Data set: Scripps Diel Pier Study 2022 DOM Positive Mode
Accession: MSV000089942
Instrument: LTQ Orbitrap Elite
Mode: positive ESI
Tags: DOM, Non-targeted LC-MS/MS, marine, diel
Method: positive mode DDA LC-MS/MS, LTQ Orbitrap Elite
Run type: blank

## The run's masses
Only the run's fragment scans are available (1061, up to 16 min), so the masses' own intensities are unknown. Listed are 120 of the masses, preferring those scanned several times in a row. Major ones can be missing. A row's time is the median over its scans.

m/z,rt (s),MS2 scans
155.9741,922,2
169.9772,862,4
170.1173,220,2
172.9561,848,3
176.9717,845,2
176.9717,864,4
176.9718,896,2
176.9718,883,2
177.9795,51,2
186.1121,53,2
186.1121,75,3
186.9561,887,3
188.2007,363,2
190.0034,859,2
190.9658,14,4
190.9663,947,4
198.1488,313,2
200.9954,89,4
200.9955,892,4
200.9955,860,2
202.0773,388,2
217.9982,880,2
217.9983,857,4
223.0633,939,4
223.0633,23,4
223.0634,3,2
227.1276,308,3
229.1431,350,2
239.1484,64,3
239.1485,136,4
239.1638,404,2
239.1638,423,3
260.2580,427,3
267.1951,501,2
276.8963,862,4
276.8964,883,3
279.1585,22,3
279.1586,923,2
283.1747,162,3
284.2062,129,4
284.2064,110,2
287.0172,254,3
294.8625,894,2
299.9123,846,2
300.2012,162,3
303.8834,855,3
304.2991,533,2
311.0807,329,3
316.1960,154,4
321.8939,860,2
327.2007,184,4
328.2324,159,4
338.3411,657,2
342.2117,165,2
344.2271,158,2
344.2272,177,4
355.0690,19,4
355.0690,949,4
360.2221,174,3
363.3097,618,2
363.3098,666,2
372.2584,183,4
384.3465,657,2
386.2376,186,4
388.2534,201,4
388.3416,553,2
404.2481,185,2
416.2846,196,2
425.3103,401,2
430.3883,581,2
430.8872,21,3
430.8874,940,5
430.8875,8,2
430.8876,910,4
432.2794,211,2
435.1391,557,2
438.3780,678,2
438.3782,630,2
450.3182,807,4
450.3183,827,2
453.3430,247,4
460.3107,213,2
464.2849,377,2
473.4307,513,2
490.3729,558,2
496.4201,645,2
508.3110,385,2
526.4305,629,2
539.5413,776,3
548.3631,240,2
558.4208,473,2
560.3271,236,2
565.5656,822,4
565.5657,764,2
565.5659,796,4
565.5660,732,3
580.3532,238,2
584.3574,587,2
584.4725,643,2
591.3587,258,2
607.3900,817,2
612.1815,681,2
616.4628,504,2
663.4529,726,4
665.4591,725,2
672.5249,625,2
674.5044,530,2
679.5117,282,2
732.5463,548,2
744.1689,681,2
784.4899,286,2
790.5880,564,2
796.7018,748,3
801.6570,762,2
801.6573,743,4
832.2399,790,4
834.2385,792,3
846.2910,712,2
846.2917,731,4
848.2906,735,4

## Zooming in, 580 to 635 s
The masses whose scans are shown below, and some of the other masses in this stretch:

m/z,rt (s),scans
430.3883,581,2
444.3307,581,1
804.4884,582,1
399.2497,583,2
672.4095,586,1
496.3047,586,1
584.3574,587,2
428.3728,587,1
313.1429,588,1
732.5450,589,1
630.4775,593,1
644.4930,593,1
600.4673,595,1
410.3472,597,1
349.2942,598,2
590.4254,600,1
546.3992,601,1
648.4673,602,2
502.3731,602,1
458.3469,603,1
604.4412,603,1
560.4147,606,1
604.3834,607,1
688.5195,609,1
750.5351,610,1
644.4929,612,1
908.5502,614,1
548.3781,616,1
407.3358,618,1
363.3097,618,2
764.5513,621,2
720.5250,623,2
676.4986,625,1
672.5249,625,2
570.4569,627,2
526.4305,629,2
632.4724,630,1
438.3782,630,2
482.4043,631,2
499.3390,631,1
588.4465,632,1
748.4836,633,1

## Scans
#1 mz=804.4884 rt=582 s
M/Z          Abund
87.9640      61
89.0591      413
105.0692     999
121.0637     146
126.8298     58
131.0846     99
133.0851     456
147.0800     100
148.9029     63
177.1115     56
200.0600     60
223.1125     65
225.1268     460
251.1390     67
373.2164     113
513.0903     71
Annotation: Best ion formula, uncertain: C44H70NO12+. Estimated probability 0.76.
Fragment ions: 105.0692: C8H9+; 121.0637: C8H9O+; 131.0846: C10H11+; 147.0800: C10H11O+; 225.1268: C16H17O+

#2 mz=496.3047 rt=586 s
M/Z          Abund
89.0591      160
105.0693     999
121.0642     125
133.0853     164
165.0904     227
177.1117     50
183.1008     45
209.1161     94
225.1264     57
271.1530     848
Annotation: Low-mass fragments fit 165.0904 C10H13O2+, 133.0853 C6H13O3+, 121.0642 C8H9O+, 105.0693 C8H9+, 89.0591 C4H9O2+. Commonly read as 133.0853 (polyethylene glycol unit), 89.0591 (polyethylene glycol unit), though other structures fit. No formula scored well. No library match.

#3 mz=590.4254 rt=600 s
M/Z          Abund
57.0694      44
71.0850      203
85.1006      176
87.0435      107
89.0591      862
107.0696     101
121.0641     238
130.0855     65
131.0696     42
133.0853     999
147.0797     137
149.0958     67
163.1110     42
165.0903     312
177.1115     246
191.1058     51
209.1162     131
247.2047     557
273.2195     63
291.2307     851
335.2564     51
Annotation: The ion is C31H60NO9+. Estimated probability 1.00. Likely class: Phenol ethers.
Fragment ions: 57.0694: C4H9+; 71.0850: C5H11+; 85.1006: C6H13+; 87.0435: C4H7O2+; 107.0696: C4H11O3+; 121.0641: C8H9O+; 131.0696: C6H11O3+; 147.0797: C10H11O+; 149.0958: C10H13O+; 163.1110: C11H15O+; 165.0903: C10H13O2+; 191.1058: C12H15O2+; 209.1162: C12H17O3+; 247.2047: C17H27O+; 273.2195: C19H29O+; 291.2307: C19H31O2+

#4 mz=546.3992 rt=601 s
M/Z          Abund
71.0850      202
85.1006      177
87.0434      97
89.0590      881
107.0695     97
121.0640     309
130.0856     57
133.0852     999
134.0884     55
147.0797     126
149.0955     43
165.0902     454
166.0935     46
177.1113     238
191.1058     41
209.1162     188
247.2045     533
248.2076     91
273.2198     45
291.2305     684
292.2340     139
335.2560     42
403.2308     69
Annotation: The ion is C29H56NO8+. Estimated probability 1.00. Likely class: Benzene and substituted derivatives.
Fragment ions: 71.0850: C5H11+; 85.1006: C6H13+; 87.0434: C4H7O2+; 107.0695: C4H11O3+; 121.0640: C8H9O+; 147.0797: C10H11O+; 149.0955: C10H13O+; 165.0902: C10H13O2+; 191.1058: C12H15O2+; 209.1162: C12H17O3+; 247.2045: C17H27O+; 273.2198: C19H29O+; 291.2305: C19H31O2+; 403.2308: C20H35O8+

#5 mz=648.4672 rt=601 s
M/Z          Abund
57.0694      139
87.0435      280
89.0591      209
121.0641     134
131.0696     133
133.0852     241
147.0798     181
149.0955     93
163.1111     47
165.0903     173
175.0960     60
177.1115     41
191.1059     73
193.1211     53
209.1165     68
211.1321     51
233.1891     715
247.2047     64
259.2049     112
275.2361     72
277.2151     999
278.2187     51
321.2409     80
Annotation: C34H66NO10+; most likely C34H62O10 as [M+NH4]+. No structure assigned. Estimated probability 0.91.
Fragment ions: 57.0694: C4H9+; 87.0435: C4H7O2+; 121.0641: C8H9O+; 131.0696: C6H11O3+; 147.0798: C10H11O+; 149.0955: C10H13O+; 163.1111: C11H15O+; 165.0903: C10H13O2+; 175.0960: C8H15O4+; 191.1059: C12H15O2+; 193.1211: C12H17O2+; 209.1165: C12H17O3+; 211.1321: C12H19O3+; 233.1891: C16H25O+; 247.2047: C17H27O+; 259.2049: C18H27O+; 275.2361: C19H31O+; 277.2151: C18H29O2+; 321.2409: C20H33O3+
Possible structures for C34H62O10 [M+NH4]+ (probability): CCOCCOCCOCCOCCOCCOCCOCCOCCOCCOc1ccc(C(C)(C)CC(C)(C)C)cc1 (in silico) 0.19; none of these 0.81

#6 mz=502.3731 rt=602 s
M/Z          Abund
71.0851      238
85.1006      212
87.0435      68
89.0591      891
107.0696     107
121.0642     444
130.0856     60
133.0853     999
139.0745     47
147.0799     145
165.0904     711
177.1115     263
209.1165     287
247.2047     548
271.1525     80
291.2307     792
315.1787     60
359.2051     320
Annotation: The ion is C27H52NO7+. Estimated probability 1.00. Likely class: Benzene and substituted derivatives.
Fragment ions: 71.0851: C5H11+; 85.1006: C6H13+; 87.0435: C4H7O2+; 107.0696: C4H11O3+; 121.0642: C8H9O+; 139.0745: C8H11O2+; 147.0799: C10H11O+; 165.0904: C10H13O2+; 209.1165: C12H17O3+; 247.2047: C17H27O+; 271.1525: C14H23O5+; 315.1787: C16H27O6+; 359.2051: C18H31O7+

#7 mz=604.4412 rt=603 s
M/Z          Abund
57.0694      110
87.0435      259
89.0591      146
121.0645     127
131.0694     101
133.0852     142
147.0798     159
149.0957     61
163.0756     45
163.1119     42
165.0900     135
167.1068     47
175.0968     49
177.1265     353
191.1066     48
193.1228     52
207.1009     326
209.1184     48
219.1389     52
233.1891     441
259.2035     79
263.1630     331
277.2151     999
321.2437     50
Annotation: C32H62NO9+; most likely C32H58O9 as [M+NH4]+. No structure assigned. Estimated probability 0.95.
Fragment ions: 57.0694: C4H9+; 87.0435: C4H7O2+; 121.0645: C8H9O+; 131.0694: C6H11O3+; 147.0798: C10H11O+; 149.0957: C10H13O+; 165.0900: C10H13O2+; 177.1265: C12H17O+; 191.1066: C12H15O2+; 207.1009: C12H15O3+; 233.1891: C16H25O+; 259.2035: C18H27O+; 263.1630: C16H23O3+; 277.2151: C18H29O2+

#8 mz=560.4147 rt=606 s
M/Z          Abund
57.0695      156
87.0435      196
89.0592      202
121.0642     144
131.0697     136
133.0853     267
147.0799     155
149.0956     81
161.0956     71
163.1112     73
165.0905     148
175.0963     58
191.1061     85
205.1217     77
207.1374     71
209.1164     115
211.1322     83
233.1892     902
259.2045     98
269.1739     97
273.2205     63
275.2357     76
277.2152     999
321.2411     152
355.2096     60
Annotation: C30H58NO8+; most likely C30H54O8 as [M+NH4]+. No structure assigned. Estimated probability 0.98.
Fragment ions: 57.0695: C4H9+; 87.0435: C4H7O2+; 121.0642: C8H9O+; 131.0697: C6H11O3+; 147.0799: C10H11O+; 149.0956: C10H13O+; 161.0956: C11H13O+; 163.1112: C11H15O+; 165.0905: C10H13O2+; 175.0963: C8H15O4+; 191.1061: C12H15O2+; 205.1217: C13H17O2+; 207.1374: C13H19O2+; 209.1164: C12H17O3+; 211.1322: C12H19O3+; 233.1892: C16H25O+; 259.2045: C18H27O+; 269.1739: C15H25O4+; 273.2205: C19H29O+; 275.2357: C19H31O+; 277.2152: C18H29O2+

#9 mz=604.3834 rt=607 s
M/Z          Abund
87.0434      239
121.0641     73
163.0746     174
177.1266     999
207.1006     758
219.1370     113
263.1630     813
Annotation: [M+NH4]+ of C34H50O8; best candidate, uncertain: Cc1cc(CCC(=O)OCCOCCOCCOC(=O)CCc2cc(C)c(O)c(C(C)(C)C)c2)cc(C(C)(C)C)c1O. Estimated probability 0.56. Likely class: Benzene and substituted derivatives.
Fragment ions: 87.0434: C4H7O2+; 121.0641: C8H9O+; 163.0746: C10H11O2+; 177.1266: C12H17O+; 207.1006: C12H15O3+; 219.1370: C14H19O2+; 263.1630: C16H23O3+
Possible structures for C34H50O8 [M+NH4]+ (probability): Cc1cc(CCC(=O)OCCOCCOCCOC(=O)CCc2cc(C)c(O)c(C(C)(C)C)c2)cc(C(C)(C)C)c1O 0.56; none of these 0.44

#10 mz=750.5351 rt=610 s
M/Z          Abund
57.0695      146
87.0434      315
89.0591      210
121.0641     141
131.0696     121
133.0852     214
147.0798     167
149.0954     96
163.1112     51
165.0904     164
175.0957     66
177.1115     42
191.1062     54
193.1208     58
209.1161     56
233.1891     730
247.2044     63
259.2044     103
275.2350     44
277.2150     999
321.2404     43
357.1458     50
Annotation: C39H76NO12+; most likely C39H72O12 as [M+NH4]+. No structure assigned. Estimated probability 0.95.
Fragment ions: 57.0695: C4H9+; 87.0434: C4H7O2+; 89.0591: C4H9O2+; 121.0641: C8H9O+; 131.0696: C6H11O3+; 133.0852: C6H13O3+; 147.0798: C10H11O+; 149.0954: C10H13O+; 163.1112: C11H15O+; 165.0904: C10H13O2+; 175.0957: C8H15O4+; 177.1115: C8H17O4+; 191.1062: C12H15O2+; 193.1208: C12H17O2+; 209.1161: C12H17O3+; 233.1891: C16H25O+; 247.2044: C17H27O+; 259.2044: C18H27O+; 275.2350: C19H31O+; 277.2150: C18H29O2+; 321.2404: C20H33O3+

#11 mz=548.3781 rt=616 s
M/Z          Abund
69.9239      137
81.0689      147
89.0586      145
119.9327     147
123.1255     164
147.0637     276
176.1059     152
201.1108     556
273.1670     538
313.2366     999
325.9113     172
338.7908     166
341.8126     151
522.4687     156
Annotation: C28H54NO9+; most likely C28H50O9 as [M+NH4]+. No structure assigned. Estimated probability 0.92. Likely class: Fatty Acyls. This scan alone may not settle the call.
Fragment ions: 81.0689: C6H9+; 89.0586: C4H9O2+; 147.0637: C6H11O4+; 176.1059: C11H14NO+; 201.1108: C10H17O4+; 313.2366: C18H33O4+

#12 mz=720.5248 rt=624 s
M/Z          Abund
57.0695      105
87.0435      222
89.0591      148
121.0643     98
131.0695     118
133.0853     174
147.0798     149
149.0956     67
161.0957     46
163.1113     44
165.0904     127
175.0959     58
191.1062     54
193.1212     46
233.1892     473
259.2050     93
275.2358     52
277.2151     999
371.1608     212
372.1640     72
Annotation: C38H74NO11+; most likely C38H70O11 as [M+NH4]+. No structure assigned. Estimated probability 0.91.
Fragment ions: 57.0695: C4H9+; 87.0435: C4H7O2+; 121.0643: C8H9O+; 131.0695: C6H11O3+; 147.0798: C10H11O+; 149.0956: C10H13O+; 161.0957: C11H13O+; 163.1113: C11H15O+; 165.0904: C10H13O2+; 175.0959: C8H15O4+; 191.1062: C12H15O2+; 193.1212: C12H17O2+; 233.1892: C16H25O+; 259.2050: C18H27O+; 275.2358: C19H31O+; 277.2151: C18H29O2+

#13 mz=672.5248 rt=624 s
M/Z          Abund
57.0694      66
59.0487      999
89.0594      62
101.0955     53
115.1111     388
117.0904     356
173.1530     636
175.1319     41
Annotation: C34H74NO11+; most likely C34H70O11 as [M+NH4]+. No structure assigned. Estimated probability 0.98. Likely class: Organooxygen compounds.
Fragment ions: 57.0694: C4H9+; 59.0487: C3H7O+; 89.0594: C4H9O2+; 101.0955: C6H13O+; 115.1111: C7H15O+; 117.0904: C6H13O2+; 173.1530: C10H21O2+; 175.1319: C9H19O3+
Possible structures for C34H70O11 [M+NH4]+ (probability): CCCCOC(C)COC(C)COC(C)COC(C)COC(C)COC(C)COC(C)COC(C)COC(C)COC(C)CO 0.20; CCCCOCC(C)OCC(C)OCC(C)OCC(C)OCC(C)OCC(C)OCC(C)OCC(C)OCC(C)OCC(C)O (in silico) 0.18; none of these 0.62

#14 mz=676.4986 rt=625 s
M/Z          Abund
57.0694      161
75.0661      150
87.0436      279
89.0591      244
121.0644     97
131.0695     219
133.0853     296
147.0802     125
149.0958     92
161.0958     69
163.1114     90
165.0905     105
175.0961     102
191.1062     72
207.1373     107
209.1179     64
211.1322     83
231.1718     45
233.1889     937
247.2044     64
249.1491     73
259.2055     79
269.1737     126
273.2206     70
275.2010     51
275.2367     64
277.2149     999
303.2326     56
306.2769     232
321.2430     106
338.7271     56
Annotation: The ion is C36H70NO10+. Estimated probability 0.94.
Fragment ions: 57.0694: C4H9+; 87.0436: C4H7O2+; 121.0644: C8H9O+; 131.0695: C6H11O3+; 147.0802: C10H11O+; 149.0958: C10H13O+; 161.0958: C11H13O+; 163.1114: C11H15O+; 165.0905: C10H13O2+; 175.0961: C8H15O4+; 191.1062: C12H15O2+; 207.1373: C13H19O2+; 211.1322: C12H19O3+; 233.1889: C16H25O+; 247.2044: C17H27O+; 269.1737: C15H25O4+; 273.2206: C19H29O+; 277.2149: C18H29O2+; 306.2769: C20H36NO+; 321.2430: C23H31N+•

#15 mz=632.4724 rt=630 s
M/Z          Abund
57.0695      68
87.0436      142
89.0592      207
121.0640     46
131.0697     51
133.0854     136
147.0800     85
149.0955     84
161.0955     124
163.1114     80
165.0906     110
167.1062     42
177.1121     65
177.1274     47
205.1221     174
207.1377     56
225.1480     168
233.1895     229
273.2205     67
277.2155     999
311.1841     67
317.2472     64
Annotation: C34H66NO9+; most likely C34H62O9 as [M+NH4]+. No structure assigned. Estimated probability 0.97.
Fragment ions: 57.0695: C4H9+; 87.0436: C4H7O2+; 121.0640: C8H9O+; 131.0697: C6H11O3+; 147.0800: C10H11O+; 149.0955: C10H13O+; 161.0955: C11H13O+; 163.1114: C11H15O+; 165.0906: C10H13O2+; 167.1062: C10H15O2+; 177.1274: C12H17O+; 205.1221: C13H17O2+; 207.1377: C13H19O2+; 225.1480: C13H21O3+; 233.1895: C16H25O+; 273.2205: C19H29O+; 277.2155: C18H29O2+; 311.1841: C17H27O5+

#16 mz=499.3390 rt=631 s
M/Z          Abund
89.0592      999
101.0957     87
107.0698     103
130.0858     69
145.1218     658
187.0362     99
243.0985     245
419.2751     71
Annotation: C24H52O8P+; most likely C24H51O8P as [M+H]+. No structure assigned. Estimated probability 0.92. Likely class: Organic phosphoric acids and derivatives.
Fragment ions: 89.0592: C4H9O2+; 101.0957: C6H13O+; 107.0698: C4H11O3+; 145.1218: C8H17O2+; 187.0362: C4H12O6P+; 243.0985: C8H20O6P+

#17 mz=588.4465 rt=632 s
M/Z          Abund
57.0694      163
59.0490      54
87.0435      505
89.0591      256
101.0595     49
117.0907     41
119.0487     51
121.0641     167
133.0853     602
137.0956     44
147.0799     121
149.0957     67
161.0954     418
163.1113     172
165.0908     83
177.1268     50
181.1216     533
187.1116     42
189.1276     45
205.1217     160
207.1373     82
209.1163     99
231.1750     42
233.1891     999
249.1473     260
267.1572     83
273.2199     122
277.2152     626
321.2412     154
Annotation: C32H62NO8+; most likely C32H58O8 as [M+NH4]+. No structure assigned. Estimated probability 0.95.
Fragment ions: 57.0694: C4H9+; 59.0490: C3H7O+; 87.0435: C4H7O2+; 101.0595: C5H9O2+; 117.0907: C6H13O2+; 119.0487: C8H7O+; 121.0641: C8H9O+; 137.0956: C9H13O+; 147.0799: C10H11O+; 149.0957: C10H13O+; 161.0954: C11H13O+; 163.1113: C11H15O+; 165.0908: C10H13O2+; 177.1268: C12H17O+; 181.1216: C11H17O2+; 187.1116: C13H15O+; 205.1217: C13H17O2+; 207.1373: C13H19O2+; 209.1163: C12H17O3+; 233.1891: C16H25O+; 249.1473: C15H21O3+; 267.1572: C15H23O4+; 273.2199: C19H29O+; 277.2152: C18H29O2+; 321.2412: C20H33O3+
Possible structures for C32H58O8 [M+NH4]+ (probability): CCCCOCCOCCOCCOCCOCCOCCOCCOc1ccc(C(C)(C)CC(C)(C)C)cc1 (in silico) 0.06; CCCCCCCCc1ccc(OCCOCCOCCOCCOCCOCCOCCOCCCC)cc1 0.04; CCCCCCCCCCCCc1ccc(OCCOCCOCCOCCOCCOCCOCCO)cc1 0.04; none of these 0.86

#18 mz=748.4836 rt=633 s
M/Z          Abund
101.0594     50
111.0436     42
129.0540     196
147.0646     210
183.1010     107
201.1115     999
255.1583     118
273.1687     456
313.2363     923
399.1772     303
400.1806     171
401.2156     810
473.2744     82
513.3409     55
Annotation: C38H70NO13+; most likely C38H66O13 as [M+NH4]+. No structure assigned. Estimated probability 0.81.
Fragment ions: 101.0594: C5H9O2+; 111.0436: C6H7O2+; 129.0540: C6H9O3+; 147.0646: C6H11O4+; 183.1010: C10H15O3+; 201.1115: C10H17O4+; 255.1583: C14H23O4+; 273.1687: C14H25O5+; 313.2363: C18H33O4+; 399.1772: C23H27O6+; 401.2156: C20H33O8+; 513.3409: C28H49O8+

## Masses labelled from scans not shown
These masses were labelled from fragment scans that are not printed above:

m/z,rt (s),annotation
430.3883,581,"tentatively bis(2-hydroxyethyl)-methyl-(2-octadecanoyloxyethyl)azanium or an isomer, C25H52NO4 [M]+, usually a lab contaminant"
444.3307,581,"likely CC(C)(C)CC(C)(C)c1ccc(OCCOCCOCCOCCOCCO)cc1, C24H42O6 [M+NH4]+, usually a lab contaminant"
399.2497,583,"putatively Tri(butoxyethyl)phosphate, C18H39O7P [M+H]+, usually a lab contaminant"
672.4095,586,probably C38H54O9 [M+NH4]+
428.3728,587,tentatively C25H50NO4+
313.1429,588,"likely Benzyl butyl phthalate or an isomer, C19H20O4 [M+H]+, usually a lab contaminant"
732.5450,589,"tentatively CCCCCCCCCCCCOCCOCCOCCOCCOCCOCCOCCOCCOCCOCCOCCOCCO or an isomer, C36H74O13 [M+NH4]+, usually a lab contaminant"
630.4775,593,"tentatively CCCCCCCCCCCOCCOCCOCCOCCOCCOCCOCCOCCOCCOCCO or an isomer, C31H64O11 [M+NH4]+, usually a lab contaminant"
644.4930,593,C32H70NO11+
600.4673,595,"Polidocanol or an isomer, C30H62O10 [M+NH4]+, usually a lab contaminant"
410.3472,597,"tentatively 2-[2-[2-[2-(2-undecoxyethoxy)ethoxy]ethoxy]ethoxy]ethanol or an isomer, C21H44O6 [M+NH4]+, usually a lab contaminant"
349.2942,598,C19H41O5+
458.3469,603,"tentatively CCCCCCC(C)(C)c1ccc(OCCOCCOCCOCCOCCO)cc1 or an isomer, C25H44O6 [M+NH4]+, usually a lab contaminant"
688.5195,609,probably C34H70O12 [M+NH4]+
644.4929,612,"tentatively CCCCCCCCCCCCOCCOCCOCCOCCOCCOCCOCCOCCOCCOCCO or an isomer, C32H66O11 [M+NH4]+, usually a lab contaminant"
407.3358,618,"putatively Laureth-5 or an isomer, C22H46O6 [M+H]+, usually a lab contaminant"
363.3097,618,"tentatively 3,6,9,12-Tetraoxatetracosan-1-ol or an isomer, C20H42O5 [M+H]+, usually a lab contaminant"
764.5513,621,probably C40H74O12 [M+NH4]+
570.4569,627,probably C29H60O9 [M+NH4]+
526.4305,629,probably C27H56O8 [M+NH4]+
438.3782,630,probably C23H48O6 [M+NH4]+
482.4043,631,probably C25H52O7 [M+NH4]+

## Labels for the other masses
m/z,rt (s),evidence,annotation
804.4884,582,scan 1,tentatively C44H70NO12+
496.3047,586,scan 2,unassigned
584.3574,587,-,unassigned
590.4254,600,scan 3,"C31H60NO9+, in a PEG-type series, so probably a contaminant"
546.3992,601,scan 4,"C29H56NO8+, in a PEG-type series, so probably a contaminant"
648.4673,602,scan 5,probably C34H62O10 [M+NH4]+
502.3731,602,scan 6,"C27H52NO7+, in a PEG-type series, so probably a contaminant"
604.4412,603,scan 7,probably C32H58O9 [M+NH4]+
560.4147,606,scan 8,probably C30H54O8 [M+NH4]+
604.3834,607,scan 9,"tentatively Cc1cc(CCC(=O)OCCOCCOCCOC(=O)CCc2cc(C)c(O)c(C(C)(C)C)c2)cc(C(C)(C)C)c1O, C34H50O8 [M+NH4]+, usually a lab contaminant"
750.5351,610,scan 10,probably C39H72O12 [M+NH4]+
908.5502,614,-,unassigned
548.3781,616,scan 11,probably C28H50O9 [M+NH4]+
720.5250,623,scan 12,probably C38H70O11 [M+NH4]+
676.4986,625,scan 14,C36H70NO10+
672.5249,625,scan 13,probably C34H70O11 [M+NH4]+
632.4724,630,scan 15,probably C34H62O9 [M+NH4]+
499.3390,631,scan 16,probably C24H51O8P [M+H]+
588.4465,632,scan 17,probably C32H58O8 [M+NH4]+
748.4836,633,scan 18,probably C38H66O13 [M+NH4]+